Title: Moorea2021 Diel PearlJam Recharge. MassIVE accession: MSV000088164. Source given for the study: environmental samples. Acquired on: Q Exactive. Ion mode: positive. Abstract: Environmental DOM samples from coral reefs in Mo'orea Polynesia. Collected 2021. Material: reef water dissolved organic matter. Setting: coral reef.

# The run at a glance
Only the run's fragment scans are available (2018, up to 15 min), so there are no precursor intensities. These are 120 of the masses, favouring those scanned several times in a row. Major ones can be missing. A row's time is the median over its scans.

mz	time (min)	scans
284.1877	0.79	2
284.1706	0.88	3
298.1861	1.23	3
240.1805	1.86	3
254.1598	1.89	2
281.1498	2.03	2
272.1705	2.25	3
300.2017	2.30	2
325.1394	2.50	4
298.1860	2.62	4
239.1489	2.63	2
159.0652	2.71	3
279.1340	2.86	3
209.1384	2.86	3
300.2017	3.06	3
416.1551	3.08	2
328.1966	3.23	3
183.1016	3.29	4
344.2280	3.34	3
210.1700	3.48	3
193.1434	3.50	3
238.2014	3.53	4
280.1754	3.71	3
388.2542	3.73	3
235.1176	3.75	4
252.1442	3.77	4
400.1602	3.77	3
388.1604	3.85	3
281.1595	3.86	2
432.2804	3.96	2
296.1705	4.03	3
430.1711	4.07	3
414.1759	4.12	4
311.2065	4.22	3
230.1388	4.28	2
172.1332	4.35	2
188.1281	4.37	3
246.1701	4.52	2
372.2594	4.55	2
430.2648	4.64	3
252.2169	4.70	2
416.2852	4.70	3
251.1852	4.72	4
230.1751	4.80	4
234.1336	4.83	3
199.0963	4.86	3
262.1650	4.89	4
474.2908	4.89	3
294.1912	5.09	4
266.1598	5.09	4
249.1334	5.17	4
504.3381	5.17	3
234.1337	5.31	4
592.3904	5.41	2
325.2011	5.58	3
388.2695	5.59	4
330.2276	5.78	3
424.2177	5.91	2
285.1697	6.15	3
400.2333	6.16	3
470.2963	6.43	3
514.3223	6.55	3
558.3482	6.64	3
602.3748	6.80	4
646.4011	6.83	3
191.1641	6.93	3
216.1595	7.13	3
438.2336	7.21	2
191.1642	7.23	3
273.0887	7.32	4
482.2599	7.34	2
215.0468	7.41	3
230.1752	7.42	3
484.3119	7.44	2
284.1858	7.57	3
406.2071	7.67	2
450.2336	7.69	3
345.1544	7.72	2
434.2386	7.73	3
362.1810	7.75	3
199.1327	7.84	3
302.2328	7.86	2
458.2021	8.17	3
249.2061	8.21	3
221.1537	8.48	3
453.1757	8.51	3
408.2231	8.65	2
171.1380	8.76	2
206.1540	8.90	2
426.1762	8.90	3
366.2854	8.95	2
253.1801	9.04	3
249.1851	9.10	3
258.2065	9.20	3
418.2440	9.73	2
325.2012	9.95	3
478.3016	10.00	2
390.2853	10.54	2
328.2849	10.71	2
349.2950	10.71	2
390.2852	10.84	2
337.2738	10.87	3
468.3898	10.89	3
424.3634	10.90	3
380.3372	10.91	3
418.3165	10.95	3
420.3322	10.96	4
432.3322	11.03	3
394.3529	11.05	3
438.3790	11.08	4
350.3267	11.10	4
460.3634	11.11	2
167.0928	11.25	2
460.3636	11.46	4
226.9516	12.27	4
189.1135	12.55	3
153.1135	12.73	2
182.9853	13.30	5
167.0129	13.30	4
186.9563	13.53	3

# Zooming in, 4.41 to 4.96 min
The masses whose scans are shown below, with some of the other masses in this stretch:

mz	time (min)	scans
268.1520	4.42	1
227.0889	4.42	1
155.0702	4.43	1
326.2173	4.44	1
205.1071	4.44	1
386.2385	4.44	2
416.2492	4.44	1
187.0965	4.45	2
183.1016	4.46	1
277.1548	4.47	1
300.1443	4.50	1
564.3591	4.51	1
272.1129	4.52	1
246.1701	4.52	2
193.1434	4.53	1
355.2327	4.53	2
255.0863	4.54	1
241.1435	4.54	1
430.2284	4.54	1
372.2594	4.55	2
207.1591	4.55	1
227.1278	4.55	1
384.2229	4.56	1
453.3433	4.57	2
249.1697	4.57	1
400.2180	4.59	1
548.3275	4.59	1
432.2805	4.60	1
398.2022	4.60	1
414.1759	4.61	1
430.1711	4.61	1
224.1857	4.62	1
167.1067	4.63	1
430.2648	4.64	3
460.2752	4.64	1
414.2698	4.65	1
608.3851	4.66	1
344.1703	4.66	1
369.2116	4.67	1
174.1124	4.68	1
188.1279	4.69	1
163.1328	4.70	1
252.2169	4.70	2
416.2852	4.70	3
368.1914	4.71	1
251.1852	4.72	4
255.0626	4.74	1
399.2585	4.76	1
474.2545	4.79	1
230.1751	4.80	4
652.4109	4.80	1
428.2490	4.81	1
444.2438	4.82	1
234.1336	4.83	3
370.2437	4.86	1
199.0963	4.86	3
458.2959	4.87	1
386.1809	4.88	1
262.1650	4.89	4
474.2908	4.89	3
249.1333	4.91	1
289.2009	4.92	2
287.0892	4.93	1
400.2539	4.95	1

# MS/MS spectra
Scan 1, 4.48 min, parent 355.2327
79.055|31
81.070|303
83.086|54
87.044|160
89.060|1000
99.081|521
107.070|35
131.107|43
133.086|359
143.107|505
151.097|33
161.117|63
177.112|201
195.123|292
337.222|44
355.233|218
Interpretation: C16H35O8+; most likely C16H34O8 as [M+H]+. No structure assigned. Confidence 0.97. Class: Organooxygen compounds.
Structure candidates for C16H34O8 [M+H]+, most likely first:
  CCC(CO)(COCCOCCO)COCCOCCOCCO (in silico) (0.15)
  none of these (0.85)
Peak assignments:
  81.070 C6H9+
  83.086 C6H11+
  87.044 C4H7O2+
  89.060 C4H9O2+
  99.081 C6H11O+
  131.107 C7H15O2+
  133.086 C6H13O3+
  143.107 C8H15O2+
  161.117 C8H17O3+
  177.112 C8H17O4+
  195.123 C8H19O5+
  337.222 C16H33O7+ loss of H2O
  355.233 C16H35O8+ (precursor)

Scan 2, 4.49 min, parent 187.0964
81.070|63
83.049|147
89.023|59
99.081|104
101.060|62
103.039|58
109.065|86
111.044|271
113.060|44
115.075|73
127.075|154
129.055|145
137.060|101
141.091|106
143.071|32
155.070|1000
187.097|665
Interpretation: Ion formula C9H15O4+; adduct and structure open. Confidence 0.99.
Peak assignments:
  81.070 C6H9+
  83.049 C5H7O+
  89.023 C3H5O3+ loss of C6H10O
  99.081 C6H11O+ loss of C3H4O3
  101.060 C5H9O2+ loss of C4H6O2
  103.039 C4H7O3+ loss of C5H8O
  109.065 C7H9O+ loss of C2H6O3
  111.044 C6H7O2+ loss of C3H8O2
  113.060 C6H9O2+ loss of C3H6O2
  115.075 C6H11O2+ loss of C3H4O2
  127.075 C7H11O2+ loss of C2H4O2
  129.055 C6H9O3+ loss of C3H6O
  137.060 C8H9O2+
  141.091 C8H13O2+ loss of CH2O2
  155.070 C8H11O3+ loss of CH4O
  187.097 C9H15O4+ (precursor)

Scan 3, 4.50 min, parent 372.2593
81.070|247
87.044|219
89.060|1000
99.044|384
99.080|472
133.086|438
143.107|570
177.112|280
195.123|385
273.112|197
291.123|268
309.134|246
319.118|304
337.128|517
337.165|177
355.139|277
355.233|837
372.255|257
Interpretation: Appears at about the same time as scan 1, and together they fit one molecule, C16H34O8, as [M+H]+ there and [M+NH4]+ here. That would make the ion C16H38NO8+.
Peak assignments:
  81.070 C6H9+
  87.044 C4H7O2+
  89.060 C4H9O2+
  99.044 C5H7O2+
  99.080 C6H11O+
  133.086 C6H13O3+
  143.107 C8H15O2+
  177.112 C8H17O4+
  195.123 C8H19O5+
  355.233 C16H35O8+ loss of NH3

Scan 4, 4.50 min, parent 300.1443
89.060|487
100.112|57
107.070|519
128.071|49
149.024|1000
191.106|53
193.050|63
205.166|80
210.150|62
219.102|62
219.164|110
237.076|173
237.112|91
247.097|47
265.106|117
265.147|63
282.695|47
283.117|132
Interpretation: Ion formula C14H22NO6+; adduct and structure open. Confidence 1.00.
Peak assignments:
  89.060 C4H9O2+
  107.070 C4H11O3+
  149.024 C8H5O3+
  191.106 C12H15O2+
  210.150 C12H20NO2+ loss of C2H2O4
  219.102 C13H15O3+
  237.076 C12H13O5+
  237.112 C13H17O4+ loss of CH5NO2
  247.097 C14H15O4+ loss of 2 H2O + NH3
  283.117 C14H19O6+ loss of NH3

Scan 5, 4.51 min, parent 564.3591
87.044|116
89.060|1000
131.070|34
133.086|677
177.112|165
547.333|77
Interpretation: Neutral formula C24H50O13 ([M+NH4]+); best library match dodecaethylene glycol, SMILES OCCOCCOCCOCCOCCOCCOCCOCCOCCOCCOCCOCCO. Compound class: Organooxygen compounds.
Peak assignments:
  87.044 C4H7O2+
  89.060 C4H9O2+ (piece *CCOCCO)
  131.070 C6H11O3+
  133.086 C6H13O3+ (piece *CCOCCOCCO)
  177.112 C8H17O4+ (piece *CCOCCOCCOCCO)
  547.333 C24H51O13+ loss of NH3

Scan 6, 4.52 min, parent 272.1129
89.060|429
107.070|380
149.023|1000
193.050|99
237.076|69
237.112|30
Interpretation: Ion formula C12H18NO6+; adduct and structure open. Confidence 1.00. Class: Benzene and substituted derivatives.
Peak assignments:
  89.060 C4H9O2+
  107.070 C4H11O3+
  149.023 C8H5O3+
  193.050 C10H9O4+
  237.076 C12H13O5+ loss of H2O + NH3

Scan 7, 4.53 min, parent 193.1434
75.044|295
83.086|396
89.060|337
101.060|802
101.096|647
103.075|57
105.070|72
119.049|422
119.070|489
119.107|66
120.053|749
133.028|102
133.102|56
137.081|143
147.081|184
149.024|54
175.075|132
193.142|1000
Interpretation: C9H21O4+; most likely C9H20O4 as [M+H]+. No structure assigned. Confidence 0.98.
Peak assignments:
  75.044 C3H7O2+
  83.086 C6H11+
  89.060 C4H9O2+
  101.060 C5H9O2+
  101.096 C6H13O+ loss of C3H8O3
  103.075 C5H11O2+ loss of C4H10O2
  105.070 C8H9+
  119.070 C5H11O3+ loss of C4H10O
  119.107 C6H15O2+ loss of C3H6O2
  137.081 C5H13O4+ loss of C4H8
  193.142 C9H21O4+ (precursor)

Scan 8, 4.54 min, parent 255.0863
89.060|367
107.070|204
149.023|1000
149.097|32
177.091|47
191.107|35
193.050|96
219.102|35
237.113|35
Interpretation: Tentatively 2-[2-(2-hydroxyethoxy)ethoxycarbonyl]benzoic acid, O=C(O)c1ccccc1C(=O)OCCOCCO (C12H14O6, [M+H]+). Confidence 0.56. Class: Benzene and substituted derivatives.
Structure candidates for C12H14O6 [M+H]+, most likely first:
  2-[2-(2-hydroxyethoxy)ethoxycarbonyl]benzoic acid, O=C(O)c1ccccc1C(=O)OCCOCCO (0.56)
  bis(2-hydroxyethyl) benzene-1,2-dicarboxylate, O=C(OCCO)c1ccccc1C(=O)OCCO (0.05)
  none of these (0.39)
Peak assignments:
  89.060 C4H9O2+
  107.070 C4H11O3+
  149.023 C8H5O3+
  177.091 C11H13O2+ loss of CH2O4
  193.050 C10H9O4+ loss of C2H6O2

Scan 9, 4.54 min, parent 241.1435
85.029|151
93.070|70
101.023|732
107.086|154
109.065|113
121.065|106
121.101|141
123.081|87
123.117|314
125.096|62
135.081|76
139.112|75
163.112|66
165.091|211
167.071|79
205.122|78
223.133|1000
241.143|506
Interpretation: C13H21O4+; most likely C13H20O4 as [M+H]+. No structure assigned. Confidence 0.95.
Peak assignments:
  85.029 C4H5O2+
  93.070 C7H9+
  101.023 C4H5O3+
  107.086 C8H11+
  109.065 C7H9O+
  121.065 C8H9O+
  121.101 C9H13+
  123.081 C8H11O+
  123.117 C9H15+
  125.096 C8H13O+
  135.081 C9H11O+
  139.112 C9H15O+
  163.112 C11H15O+ loss of C2H6O3
  165.091 C10H13O2+ loss of C3H8O2
  167.071 C9H11O3+ loss of C4H10O
  205.122 C13H17O2+ loss of 2 H2O
  223.133 C13H19O3+ loss of H2O
  241.143 C13H21O4+ (precursor)

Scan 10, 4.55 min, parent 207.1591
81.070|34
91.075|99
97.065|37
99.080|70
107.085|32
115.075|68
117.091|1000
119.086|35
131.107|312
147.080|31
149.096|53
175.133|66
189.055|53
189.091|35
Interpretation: C10H23O4+; most likely C10H22O4 as [M+H]+. No structure assigned. Confidence 0.98. Class: Organooxygen compounds.
Structure candidates for C10H22O4 [M+H]+, most likely first:
  COCC(C)OCC(C)OCC(C)O (0.06)
  3-[3-(3-methoxypropoxy)propoxy]propan-1-ol, COCCCOCCCOCCCO (0.05)
  none of these (0.89)
Peak assignments:
  91.075 C4H11O2+
  99.080 C6H11O+
  117.091 C6H13O2+ loss of C4H10O2
  131.107 C7H15O2+ loss of C3H8O2
  175.133 C9H19O3+ loss of CH4O

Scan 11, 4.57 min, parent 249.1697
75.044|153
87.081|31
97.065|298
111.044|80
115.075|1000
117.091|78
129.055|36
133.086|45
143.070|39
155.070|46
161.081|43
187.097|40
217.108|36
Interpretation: C12H25O5+; most likely C12H24O5 as [M+H]+. No structure assigned. Confidence 0.97.
Peak assignments:
  75.044 C3H7O2+
  97.065 C6H9O+
  111.044 C6H7O2+
  115.075 C6H11O2+
  117.091 C6H13O2+
  133.086 C6H13O3+
  161.081 C7H13O4+ loss of C5H12O

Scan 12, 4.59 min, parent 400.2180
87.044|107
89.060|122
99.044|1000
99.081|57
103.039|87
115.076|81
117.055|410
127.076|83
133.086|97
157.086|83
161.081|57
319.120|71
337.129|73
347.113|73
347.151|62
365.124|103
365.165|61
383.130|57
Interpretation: C16H34NO10+; most likely C16H30O10 as [M+NH4]+. No structure assigned. Confidence 0.90.
Structure candidates for C16H30O10 [M+NH4]+, most likely first:
  O=C(O)CCOCCOCCOCCOCCOCCOCCC(=O)O (0.10)
  none of these (0.90)
Peak assignments:
  87.044 C4H7O2+
  89.060 C4H9O2+
  99.044 C5H7O2+
  99.081 C6H11O+
  103.039 C4H7O3+
  115.076 C6H11O2+
  117.055 C5H9O3+
  127.076 C7H11O2+
  133.086 C6H13O3+
  157.086 C8H13O3+
  161.081 C7H13O4+

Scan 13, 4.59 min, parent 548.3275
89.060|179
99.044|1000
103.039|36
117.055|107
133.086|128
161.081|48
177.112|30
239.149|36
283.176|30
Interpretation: C23H50NO13+; most likely C23H46O13 as [M+NH4]+. No structure assigned. Confidence 0.96.
Structure candidates for C23H46O13 [M+NH4]+, most likely first:
  O=C(O)CCOCCOCCOCCOCCOCCOCCOCCOCCOCCOCCO (0.13)
  O=C(CCOCCOCCOCCOCCOCCOCCOCCOCCOCCO)OCCO (in silico) (0.08)
  none of these (0.79)
Peak assignments:
  89.060 C4H9O2+
  99.044 C5H7O2+
  117.055 C5H9O3+
  133.086 C6H13O3+
  161.081 C7H13O4+

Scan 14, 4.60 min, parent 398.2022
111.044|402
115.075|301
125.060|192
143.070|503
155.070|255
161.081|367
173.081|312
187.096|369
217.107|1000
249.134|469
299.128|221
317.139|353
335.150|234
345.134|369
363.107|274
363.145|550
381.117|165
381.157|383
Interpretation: C16H32NO10+; most likely C16H28O10 as [M+NH4]+. No structure assigned. Confidence 0.95.
Peak assignments:
  111.044 C6H7O2+
  115.075 C6H11O2+
  125.060 C7H9O2+
  143.070 C7H11O3+
  155.070 C8H11O3+
  161.081 C7H13O4+
  173.081 C8H13O4+
  187.096 C9H15O4+
  217.107 C10H17O5+
  249.134 C11H21O6+

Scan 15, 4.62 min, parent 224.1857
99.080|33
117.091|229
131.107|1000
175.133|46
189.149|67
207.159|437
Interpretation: Elutes with scan 10, and together they fit one molecule, C10H22O4, as [M+H]+ there and [M+NH4]+ here. So this ion is probably C10H26NO4+.
Structure candidates for C10H22O4 [M+NH4]+, most likely first:
  COCC(C)OCC(C)OCC(C)O (0.08)
  3-[3-(3-methoxypropoxy)propoxy]propan-1-ol, COCCCOCCCOCCCO (0.07)
  1-[1-(2-methoxypropoxy)propan-2-yloxy]propan-2-ol, COC(C)COCC(C)OCC(C)O (0.07)
  1-[2-(2-methoxypropoxy)propoxy]propan-2-ol, COC(C)COC(C)COCC(C)O (0.03)
  none of these (0.75)
Peak assignments:
  117.091 C6H13O2+
  131.107 C7H15O2+
  175.133 C9H19O3+
  189.149 C10H21O3+ loss of H2O + NH3
  207.159 C10H23O4+ loss of NH3

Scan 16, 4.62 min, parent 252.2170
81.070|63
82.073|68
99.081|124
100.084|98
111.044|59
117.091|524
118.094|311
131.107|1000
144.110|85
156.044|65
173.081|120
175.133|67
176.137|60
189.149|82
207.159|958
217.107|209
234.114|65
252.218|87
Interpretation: C12H30NO4+; most likely C12H26O4 as [M+NH4]+. No structure assigned. Confidence 0.90. Class: Organooxygen compounds.
Peak assignments:
  81.070 C6H9+
  99.081 C6H11O+
  117.091 C6H13O2+
  131.107 C7H15O2+
  175.133 C9H19O3+
  189.149 C10H21O3+
  207.159 C10H23O4+ loss of C2H7N
  252.218 C12H30NO4+ (precursor)

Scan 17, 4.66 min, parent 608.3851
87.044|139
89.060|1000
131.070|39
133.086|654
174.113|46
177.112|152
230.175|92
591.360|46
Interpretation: Formula C26H54O14, ion [M+NH4]+. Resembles HO-PEG13-OH (OCCOCCOCCOCCOCCOCCOCCOCCOCCOCCOCCOCCOCCO) but not peak for peak; possibly an isomer.
Peak assignments:
  87.044 C4H7O2+
  89.060 C4H9O2+
  133.086 C6H13O3+
  177.112 C8H17O4+

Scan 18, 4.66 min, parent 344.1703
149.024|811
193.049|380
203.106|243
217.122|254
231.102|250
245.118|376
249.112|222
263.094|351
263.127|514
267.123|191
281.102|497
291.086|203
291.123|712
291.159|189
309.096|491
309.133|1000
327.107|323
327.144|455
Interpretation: C16H26NO7+; most likely C16H22O7 as [M+NH4]+. No structure assigned. Confidence 0.99.
Peak assignments:
  149.024 C8H5O3+
  203.106 C13H15O2+
  217.122 C14H17O2+
  231.102 C14H15O3+
  245.118 C15H17O3+
  249.112 C14H17O4+
  263.127 C15H19O4+
  267.123 C14H19O5+ loss of C2H7NO2
  281.102 C14H17O6+
  291.123 C16H19O5+ loss of 2 H2O + NH3
  309.133 C16H21O6+ loss of H2O + NH3
  327.144 C16H23O7+ loss of NH3

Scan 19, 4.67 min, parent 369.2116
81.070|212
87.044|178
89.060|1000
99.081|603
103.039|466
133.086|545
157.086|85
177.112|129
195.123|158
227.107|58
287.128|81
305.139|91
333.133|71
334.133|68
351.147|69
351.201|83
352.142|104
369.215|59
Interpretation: C16H33O9+; most likely C16H32O9 as [M+H]+. No structure assigned. Confidence 0.94.
Peak assignments:
  81.070 C6H9+
  87.044 C4H7O2+
  89.060 C4H9O2+
  99.081 C6H11O+
  103.039 C4H7O3+
  133.086 C6H13O3+
  157.086 C8H13O3+
  177.112 C8H17O4+
  195.123 C8H19O5+
  351.201 C16H31O8+ loss of H2O
  369.215 C16H33O9+ (precursor)

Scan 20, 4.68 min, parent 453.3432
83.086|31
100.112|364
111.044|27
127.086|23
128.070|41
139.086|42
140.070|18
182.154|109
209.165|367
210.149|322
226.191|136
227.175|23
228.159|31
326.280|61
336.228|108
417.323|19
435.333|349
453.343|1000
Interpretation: Ion formula C24H45N4O4+; adduct and structure open. Confidence 1.00. Class: Lactams.
Peak assignments:
  83.086 C6H11+
  100.112 C6H14N+
  111.044 C6H7O2+
  127.086 C6H11N2O+
  128.070 C6H10NO2+
  139.086 C7H11N2O+
  140.070 C7H10NO2+
  182.154 C11H20NO+
  209.165 C12H21N2O+
  210.149 C12H20NO2+
  226.191 C12H24N3O+
  227.175 C12H23N2O2+
  228.159 C12H22NO3+
  326.280 C18H36N3O2+
  336.228 C18H30N3O3+
  417.323 C24H41N4O2+ loss of 2 H2O
  435.333 C24H43N4O3+ loss of H2O
  453.343 C24H45N4O4+ (precursor)

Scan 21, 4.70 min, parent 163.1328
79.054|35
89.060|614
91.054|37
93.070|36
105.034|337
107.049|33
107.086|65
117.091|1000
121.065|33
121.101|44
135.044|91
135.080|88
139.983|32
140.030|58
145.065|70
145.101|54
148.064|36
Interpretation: C8H19O3+; most likely C8H18O3 as [M+H]+. No structure assigned. Confidence 0.97.
Structure candidates for C8H18O3 [M+H]+, most likely first:
  Diethylene glycol diethyl ether, CCOCCOCCOCC (0.31)
  2,2-diethoxy-1-methoxypropane, CCOC(C)(COC)OCC (0.12)
  1,1,2-triethoxyethane, CCOCC(OCC)OCC (0.05)
  1,1-diethoxy-3-methoxypropane, CCOC(CCOC)OCC (0.03)
  1,1-diethoxy-2-methoxypropane, CCOC(OCC)C(C)OC (0.03)
  none of these (0.46)
Peak assignments:
  89.060 C4H9O2+ loss of C4H10O
  117.091 C6H13O2+ loss of C2H6O

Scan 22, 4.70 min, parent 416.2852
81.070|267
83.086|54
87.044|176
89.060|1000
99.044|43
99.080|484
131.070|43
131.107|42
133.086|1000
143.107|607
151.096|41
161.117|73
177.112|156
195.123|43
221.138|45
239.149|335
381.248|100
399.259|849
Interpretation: C18H42NO9+; most likely C18H38O9 as [M+NH4]+. No structure assigned. Confidence 0.98. Class: Organooxygen compounds.
Peak assignments:
  81.070 C6H9+
  83.086 C6H11+
  87.044 C4H7O2+
  89.060 C4H9O2+
  99.044 C5H7O2+
  99.080 C6H11O+
  131.070 C6H11O3+
  131.107 C7H15O2+
  133.086 C6H13O3+
  143.107 C8H15O2+
  151.096 C6H15O4+
  161.117 C8H17O3+
  177.112 C8H17O4+
  195.123 C8H19O5+
  221.138 C10H21O5+
  239.149 C10H23O6+
  381.248 C18H37O8+ loss of H2O + NH3
  399.259 C18H39O9+ loss of NH3

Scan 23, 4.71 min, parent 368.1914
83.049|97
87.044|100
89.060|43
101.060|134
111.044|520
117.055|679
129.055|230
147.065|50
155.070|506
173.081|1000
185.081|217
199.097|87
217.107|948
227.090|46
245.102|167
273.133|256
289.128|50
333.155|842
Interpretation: C15H30NO9+; most likely C15H26O9 as [M+NH4]+. No structure assigned. Confidence 0.98. Class: Glycerolipids.
Peak assignments:
  83.049 C5H7O+
  87.044 C4H7O2+
  89.060 C4H9O2+
  101.060 C5H9O2+
  111.044 C6H7O2+
  117.055 C5H9O3+
  129.055 C6H9O3+
  147.065 C6H11O4+
  155.070 C8H11O3+
  173.081 C8H13O4+
  185.081 C9H13O4+
  199.097 C10H15O4+
  217.107 C10H17O5+
  273.133 C13H21O6+
  289.128 C13H21O7+
  333.155 C15H25O8+ loss of H2O + NH3

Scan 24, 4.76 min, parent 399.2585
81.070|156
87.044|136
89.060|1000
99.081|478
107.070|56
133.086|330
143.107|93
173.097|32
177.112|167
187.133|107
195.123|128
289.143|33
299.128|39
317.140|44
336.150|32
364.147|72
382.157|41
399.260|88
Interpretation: Elutes with scan 22, and the two masses fit one molecule, C18H38O9, as [M+NH4]+ there and [M+H]+ here. So this ion is probably C18H39O9+.
Peak assignments:
  81.070 C6H9+
  87.044 C4H7O2+
  89.060 C4H9O2+
  99.081 C6H11O+
  107.070 C4H11O3+
  133.086 C6H13O3+
  143.107 C8H15O2+
  177.112 C8H17O4+
  187.133 C10H19O3+
  195.123 C8H19O5+
  399.260 C18H39O9+ (precursor)

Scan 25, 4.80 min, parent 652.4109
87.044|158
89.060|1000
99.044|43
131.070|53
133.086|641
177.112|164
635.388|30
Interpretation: [M+NH4]+ of C28H58O15. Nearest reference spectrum HO-PEG14-OH, OCCOCCOCCOCCOCCOCCOCCOCCOCCOCCOCCOCCOCCOCCO; the fit is partial, so an isomer is as likely.
Peak assignments:
  87.044 C4H7O2+
  89.060 C4H9O2+
  131.070 C6H11O3+
  133.086 C6H13O3+
  177.112 C8H17O4+

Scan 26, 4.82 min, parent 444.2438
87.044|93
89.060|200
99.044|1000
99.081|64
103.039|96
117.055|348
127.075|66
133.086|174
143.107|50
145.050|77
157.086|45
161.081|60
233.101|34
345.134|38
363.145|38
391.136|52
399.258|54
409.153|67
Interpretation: C18H38NO11+; most likely C18H34O11 as [M+NH4]+. No structure assigned. Confidence 0.95.
Structure candidates for C18H34O11 [M+NH4]+, most likely first:
  O=C(O)CCOCCOCCOCCOCCOCCOCCOCCC(=O)O (0.12)
  none of these (0.88)
Peak assignments:
  87.044 C4H7O2+
  89.060 C4H9O2+
  99.044 C5H7O2+
  99.081 C6H11O+
  103.039 C4H7O3+
  117.055 C5H9O3+
  127.075 C7H11O2+
  133.086 C6H13O3+
  143.107 C8H15O2+
  145.050 C6H9O4+
  157.086 C8H13O3+
  161.081 C7H13O4+

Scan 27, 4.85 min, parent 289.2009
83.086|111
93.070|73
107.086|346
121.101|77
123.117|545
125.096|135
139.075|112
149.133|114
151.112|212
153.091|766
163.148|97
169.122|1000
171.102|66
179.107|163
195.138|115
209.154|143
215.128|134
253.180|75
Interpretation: C15H29O5+; most likely C15H28O5 as [M+H]+. No structure assigned. Confidence 0.92.
Peak assignments:
  83.086 C6H11+
  93.070 C7H9+
  107.086 C8H11+
  121.101 C9H13+
  123.117 C9H15+
  125.096 C8H13O+
  139.075 C8H11O2+
  149.133 C11H17+
  151.112 C10H15O+
  153.091 C9H13O2+
  163.148 C12H19+
  169.122 C10H17O2+
  171.102 C9H15O3+
  195.138 C12H19O2+
  209.154 C13H21O2+
  215.128 C11H19O4+ loss of C4H10O
  253.180 C15H25O3+ loss of 2 H2O

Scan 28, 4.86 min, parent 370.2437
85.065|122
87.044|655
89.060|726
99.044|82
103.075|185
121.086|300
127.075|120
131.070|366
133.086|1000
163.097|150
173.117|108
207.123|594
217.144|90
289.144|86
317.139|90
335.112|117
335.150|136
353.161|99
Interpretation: C16H36NO8+; most likely C16H32O8 as [M+NH4]+. No structure assigned. Confidence 0.97.
Peak assignments:
  85.065 C5H9O+
  87.044 C4H7O2+
  89.060 C4H9O2+
  99.044 C5H7O2+
  103.075 C5H11O2+
  121.086 C5H13O3+
  127.075 C7H11O2+
  131.070 C6H11O3+
  133.086 C6H13O3+
  163.097 C7H15O4+
  173.117 C9H17O3+
  207.123 C9H19O5+

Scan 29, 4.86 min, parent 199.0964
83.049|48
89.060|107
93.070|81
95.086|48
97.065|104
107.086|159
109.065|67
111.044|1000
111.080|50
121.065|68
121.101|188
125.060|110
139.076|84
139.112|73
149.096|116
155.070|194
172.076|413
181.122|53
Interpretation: Ion formula C10H15O4+; adduct and structure open. Confidence 1.00.
Peak assignments:
  83.049 C5H7O+
  89.060 C4H9O2+
  93.070 C7H9+
  95.086 C7H11+
  97.065 C6H9O+
  107.086 C8H11+ loss of C2H4O4
  109.065 C7H9O+ loss of C3H6O3
  111.044 C6H7O2+ loss of C4H8O2
  111.080 C7H11O+ loss of C3H4O3
  121.065 C8H9O+ loss of C2H6O3
  121.101 C9H13+ loss of CH2O4
  125.060 C7H9O2+ loss of C3H6O2
  139.076 C8H11O2+ loss of C2H4O2
  155.070 C8H11O3+ loss of C2H4O

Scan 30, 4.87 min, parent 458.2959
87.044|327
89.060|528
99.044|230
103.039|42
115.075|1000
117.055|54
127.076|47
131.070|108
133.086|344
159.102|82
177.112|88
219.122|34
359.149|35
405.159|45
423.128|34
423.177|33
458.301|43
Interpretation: C20H44NO10+; most likely C20H40O10 as [M+NH4]+. No structure assigned. Confidence 0.94.
Structure candidates for C20H40O10 [M+NH4]+, most likely first:
  C=COCCOCCOCCOCCOCCOCCOCCOCCOCCO (in silico) (0.08)
  CCCOC(=O)CCOCCOCCOCCOCCOCCOCCOCCO (in silico) (0.05)
  none of these (0.87)
Peak assignments:
  87.044 C4H7O2+
  89.060 C4H9O2+
  99.044 C5H7O2+
  103.039 C4H7O3+
  115.075 C6H11O2+
  117.055 C5H9O3+
  127.076 C7H11O2+
  131.070 C6H11O3+
  133.086 C6H13O3+
  159.102 C8H15O3+
  177.112 C8H17O4+
  458.301 C20H44NO10+ (precursor)

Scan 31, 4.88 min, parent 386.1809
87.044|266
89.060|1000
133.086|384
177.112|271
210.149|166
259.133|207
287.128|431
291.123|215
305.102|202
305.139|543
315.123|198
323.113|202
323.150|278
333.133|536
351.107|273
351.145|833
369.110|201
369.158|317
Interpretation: C18H28NO8+; most likely C18H24O8 as [M+NH4]+. No structure assigned. Confidence 0.96.
Peak assignments:
  87.044 C4H7O2+
  89.060 C4H9O2+
  133.086 C6H13O3+
  177.112 C8H17O4+
  210.149 C12H20NO2+
  259.133 C16H19O3+
  287.128 C17H19O4+
  291.123 C16H19O5+
  305.102 C16H17O6+
  305.139 C17H21O5+
  315.123 C18H19O5+
  323.113 C16H19O7+
  323.150 C17H23O6+ loss of CH5NO2
  333.133 C18H21O6+ loss of 2 H2O + NH3
  351.145 C18H23O7+ loss of H2O + NH3

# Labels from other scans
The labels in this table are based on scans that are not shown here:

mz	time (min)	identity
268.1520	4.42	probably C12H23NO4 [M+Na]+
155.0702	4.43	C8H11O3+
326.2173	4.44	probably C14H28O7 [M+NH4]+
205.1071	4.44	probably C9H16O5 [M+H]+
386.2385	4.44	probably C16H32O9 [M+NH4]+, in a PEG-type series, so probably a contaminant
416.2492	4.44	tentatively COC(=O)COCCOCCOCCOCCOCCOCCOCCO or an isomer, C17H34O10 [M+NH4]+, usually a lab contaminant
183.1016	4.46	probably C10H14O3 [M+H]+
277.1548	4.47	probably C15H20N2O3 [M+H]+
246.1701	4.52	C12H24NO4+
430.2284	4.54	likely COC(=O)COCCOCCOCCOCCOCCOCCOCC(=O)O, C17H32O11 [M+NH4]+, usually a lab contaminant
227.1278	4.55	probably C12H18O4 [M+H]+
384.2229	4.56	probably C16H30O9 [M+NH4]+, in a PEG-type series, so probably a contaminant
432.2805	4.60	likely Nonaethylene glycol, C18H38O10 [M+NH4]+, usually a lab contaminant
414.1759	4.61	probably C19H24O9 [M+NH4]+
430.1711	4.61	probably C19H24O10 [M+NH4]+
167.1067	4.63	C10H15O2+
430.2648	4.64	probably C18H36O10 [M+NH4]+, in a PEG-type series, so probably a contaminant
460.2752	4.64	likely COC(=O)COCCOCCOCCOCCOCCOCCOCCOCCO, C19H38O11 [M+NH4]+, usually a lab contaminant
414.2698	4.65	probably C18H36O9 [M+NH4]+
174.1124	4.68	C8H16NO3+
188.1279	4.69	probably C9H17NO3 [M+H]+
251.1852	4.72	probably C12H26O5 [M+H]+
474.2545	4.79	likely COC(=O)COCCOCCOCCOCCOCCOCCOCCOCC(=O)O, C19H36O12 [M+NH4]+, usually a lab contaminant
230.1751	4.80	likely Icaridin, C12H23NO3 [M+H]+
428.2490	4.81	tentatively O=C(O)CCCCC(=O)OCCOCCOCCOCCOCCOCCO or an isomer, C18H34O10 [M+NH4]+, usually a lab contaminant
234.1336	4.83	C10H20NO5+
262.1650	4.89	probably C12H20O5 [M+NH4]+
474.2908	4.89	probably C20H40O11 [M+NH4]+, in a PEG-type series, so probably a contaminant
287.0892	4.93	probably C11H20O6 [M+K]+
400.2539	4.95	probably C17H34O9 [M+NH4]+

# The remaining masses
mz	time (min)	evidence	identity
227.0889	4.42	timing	probably [M+Na]+ of the molecule that gives 205.1071 (C9H16O5)
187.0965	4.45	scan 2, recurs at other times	C9H15O4+ (perhaps background, or a peak's tail)
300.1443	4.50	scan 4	C14H22NO6+
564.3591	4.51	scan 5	putatively dodecaethylene glycol, C24H50O13 [M+NH4]+, usually a lab contaminant
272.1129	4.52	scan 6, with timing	probably [M+NH4]+ of the molecule that gives 255.0863 (C12H14O6), usually a lab contaminant
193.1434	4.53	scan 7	probably C9H20O4 [M+H]+
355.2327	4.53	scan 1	probably C16H34O8 [M+H]+, in a PEG-type series, so probably a contaminant
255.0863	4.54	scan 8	tentatively 2-[2-(2-hydroxyethoxy)ethoxycarbonyl]benzoic acid, C12H14O6 [M+H]+, usually a lab contaminant
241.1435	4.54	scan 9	probably C13H20O4 [M+H]+
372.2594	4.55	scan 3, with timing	probably [M+NH4]+ of the molecule that gives 355.2327 (C16H34O8), in a PEG-type series, so probably a contaminant
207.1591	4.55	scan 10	probably C10H22O4 [M+H]+
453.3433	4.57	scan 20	C24H45N4O4+
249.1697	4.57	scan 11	probably C12H24O5 [M+H]+
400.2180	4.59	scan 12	probably C16H30O10 [M+NH4]+
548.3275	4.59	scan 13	probably C23H46O13 [M+NH4]+, in a PEG-type series, so probably a contaminant
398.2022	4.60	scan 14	probably C16H28O10 [M+NH4]+
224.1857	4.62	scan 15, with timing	probably [M+NH4]+ of the molecule that gives 207.1591 (C10H22O4)
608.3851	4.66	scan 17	tentatively HO-PEG13-OH or an isomer, C26H54O14 [M+NH4]+, usually a lab contaminant
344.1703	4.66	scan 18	probably C16H22O7 [M+NH4]+
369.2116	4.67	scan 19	probably C16H32O9 [M+H]+
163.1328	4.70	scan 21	probably C8H18O3 [M+H]+
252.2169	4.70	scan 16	probably C12H26O4 [M+NH4]+
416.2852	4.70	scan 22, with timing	probably [M+NH4]+ of the molecule that gives 399.2585 (C18H38O9), in a PEG-type series, so probably a contaminant
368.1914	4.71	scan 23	probably C15H26O9 [M+NH4]+
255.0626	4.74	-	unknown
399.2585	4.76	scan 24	probably C18H38O9 [M+H]+, in a PEG-type series, so probably a contaminant
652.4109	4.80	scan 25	tentatively HO-PEG14-OH or an isomer, C28H58O15 [M+NH4]+, usually a lab contaminant
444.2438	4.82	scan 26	probably C18H34O11 [M+NH4]+
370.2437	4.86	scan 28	probably C16H32O8 [M+NH4]+
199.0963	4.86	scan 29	C10H15O4+
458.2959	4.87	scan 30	probably C20H40O10 [M+NH4]+
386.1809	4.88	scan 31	probably C18H24O8 [M+NH4]+
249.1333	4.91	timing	probably [M+H]+ of the molecule that gives 287.0892 (C11H20O6)
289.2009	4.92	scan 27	probably C15H28O5 [M+H]+

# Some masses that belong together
- At 4.44 min, 2 masses probably come from one molecule, C9H16O5: 205.1071 [M+H]+ and 227.0889 [M+Na]+.
- At 4.53 min, 2 masses probably come from one molecule, C16H34O8, in a PEG-type series, so probably a contaminant: 355.2327 [M+H]+ and 372.2594 [M+NH4]+.
- At 4.54 min, 2 masses probably come from one molecule, tentatively 2-[2-(2-hydroxyethoxy)ethoxycarbonyl]benzoic acid (C12H14O6), usually a lab contaminant: 255.0863 [M+H]+ and 272.1129 [M+NH4]+.
- At 4.55 min, 2 masses probably come from one molecule, C10H22O4: 207.1591 [M+H]+ and 224.1857 [M+NH4]+.
- At 4.76 min, 2 masses probably come from one molecule, C18H38O9, in a PEG-type series, so probably a contaminant: 399.2585 [M+H]+ and 416.2852 [M+NH4]+.
- At 4.93 min, 2 masses probably come from one molecule, C11H20O6: 287.0892 [M+K]+ and 249.1333 [M+H]+.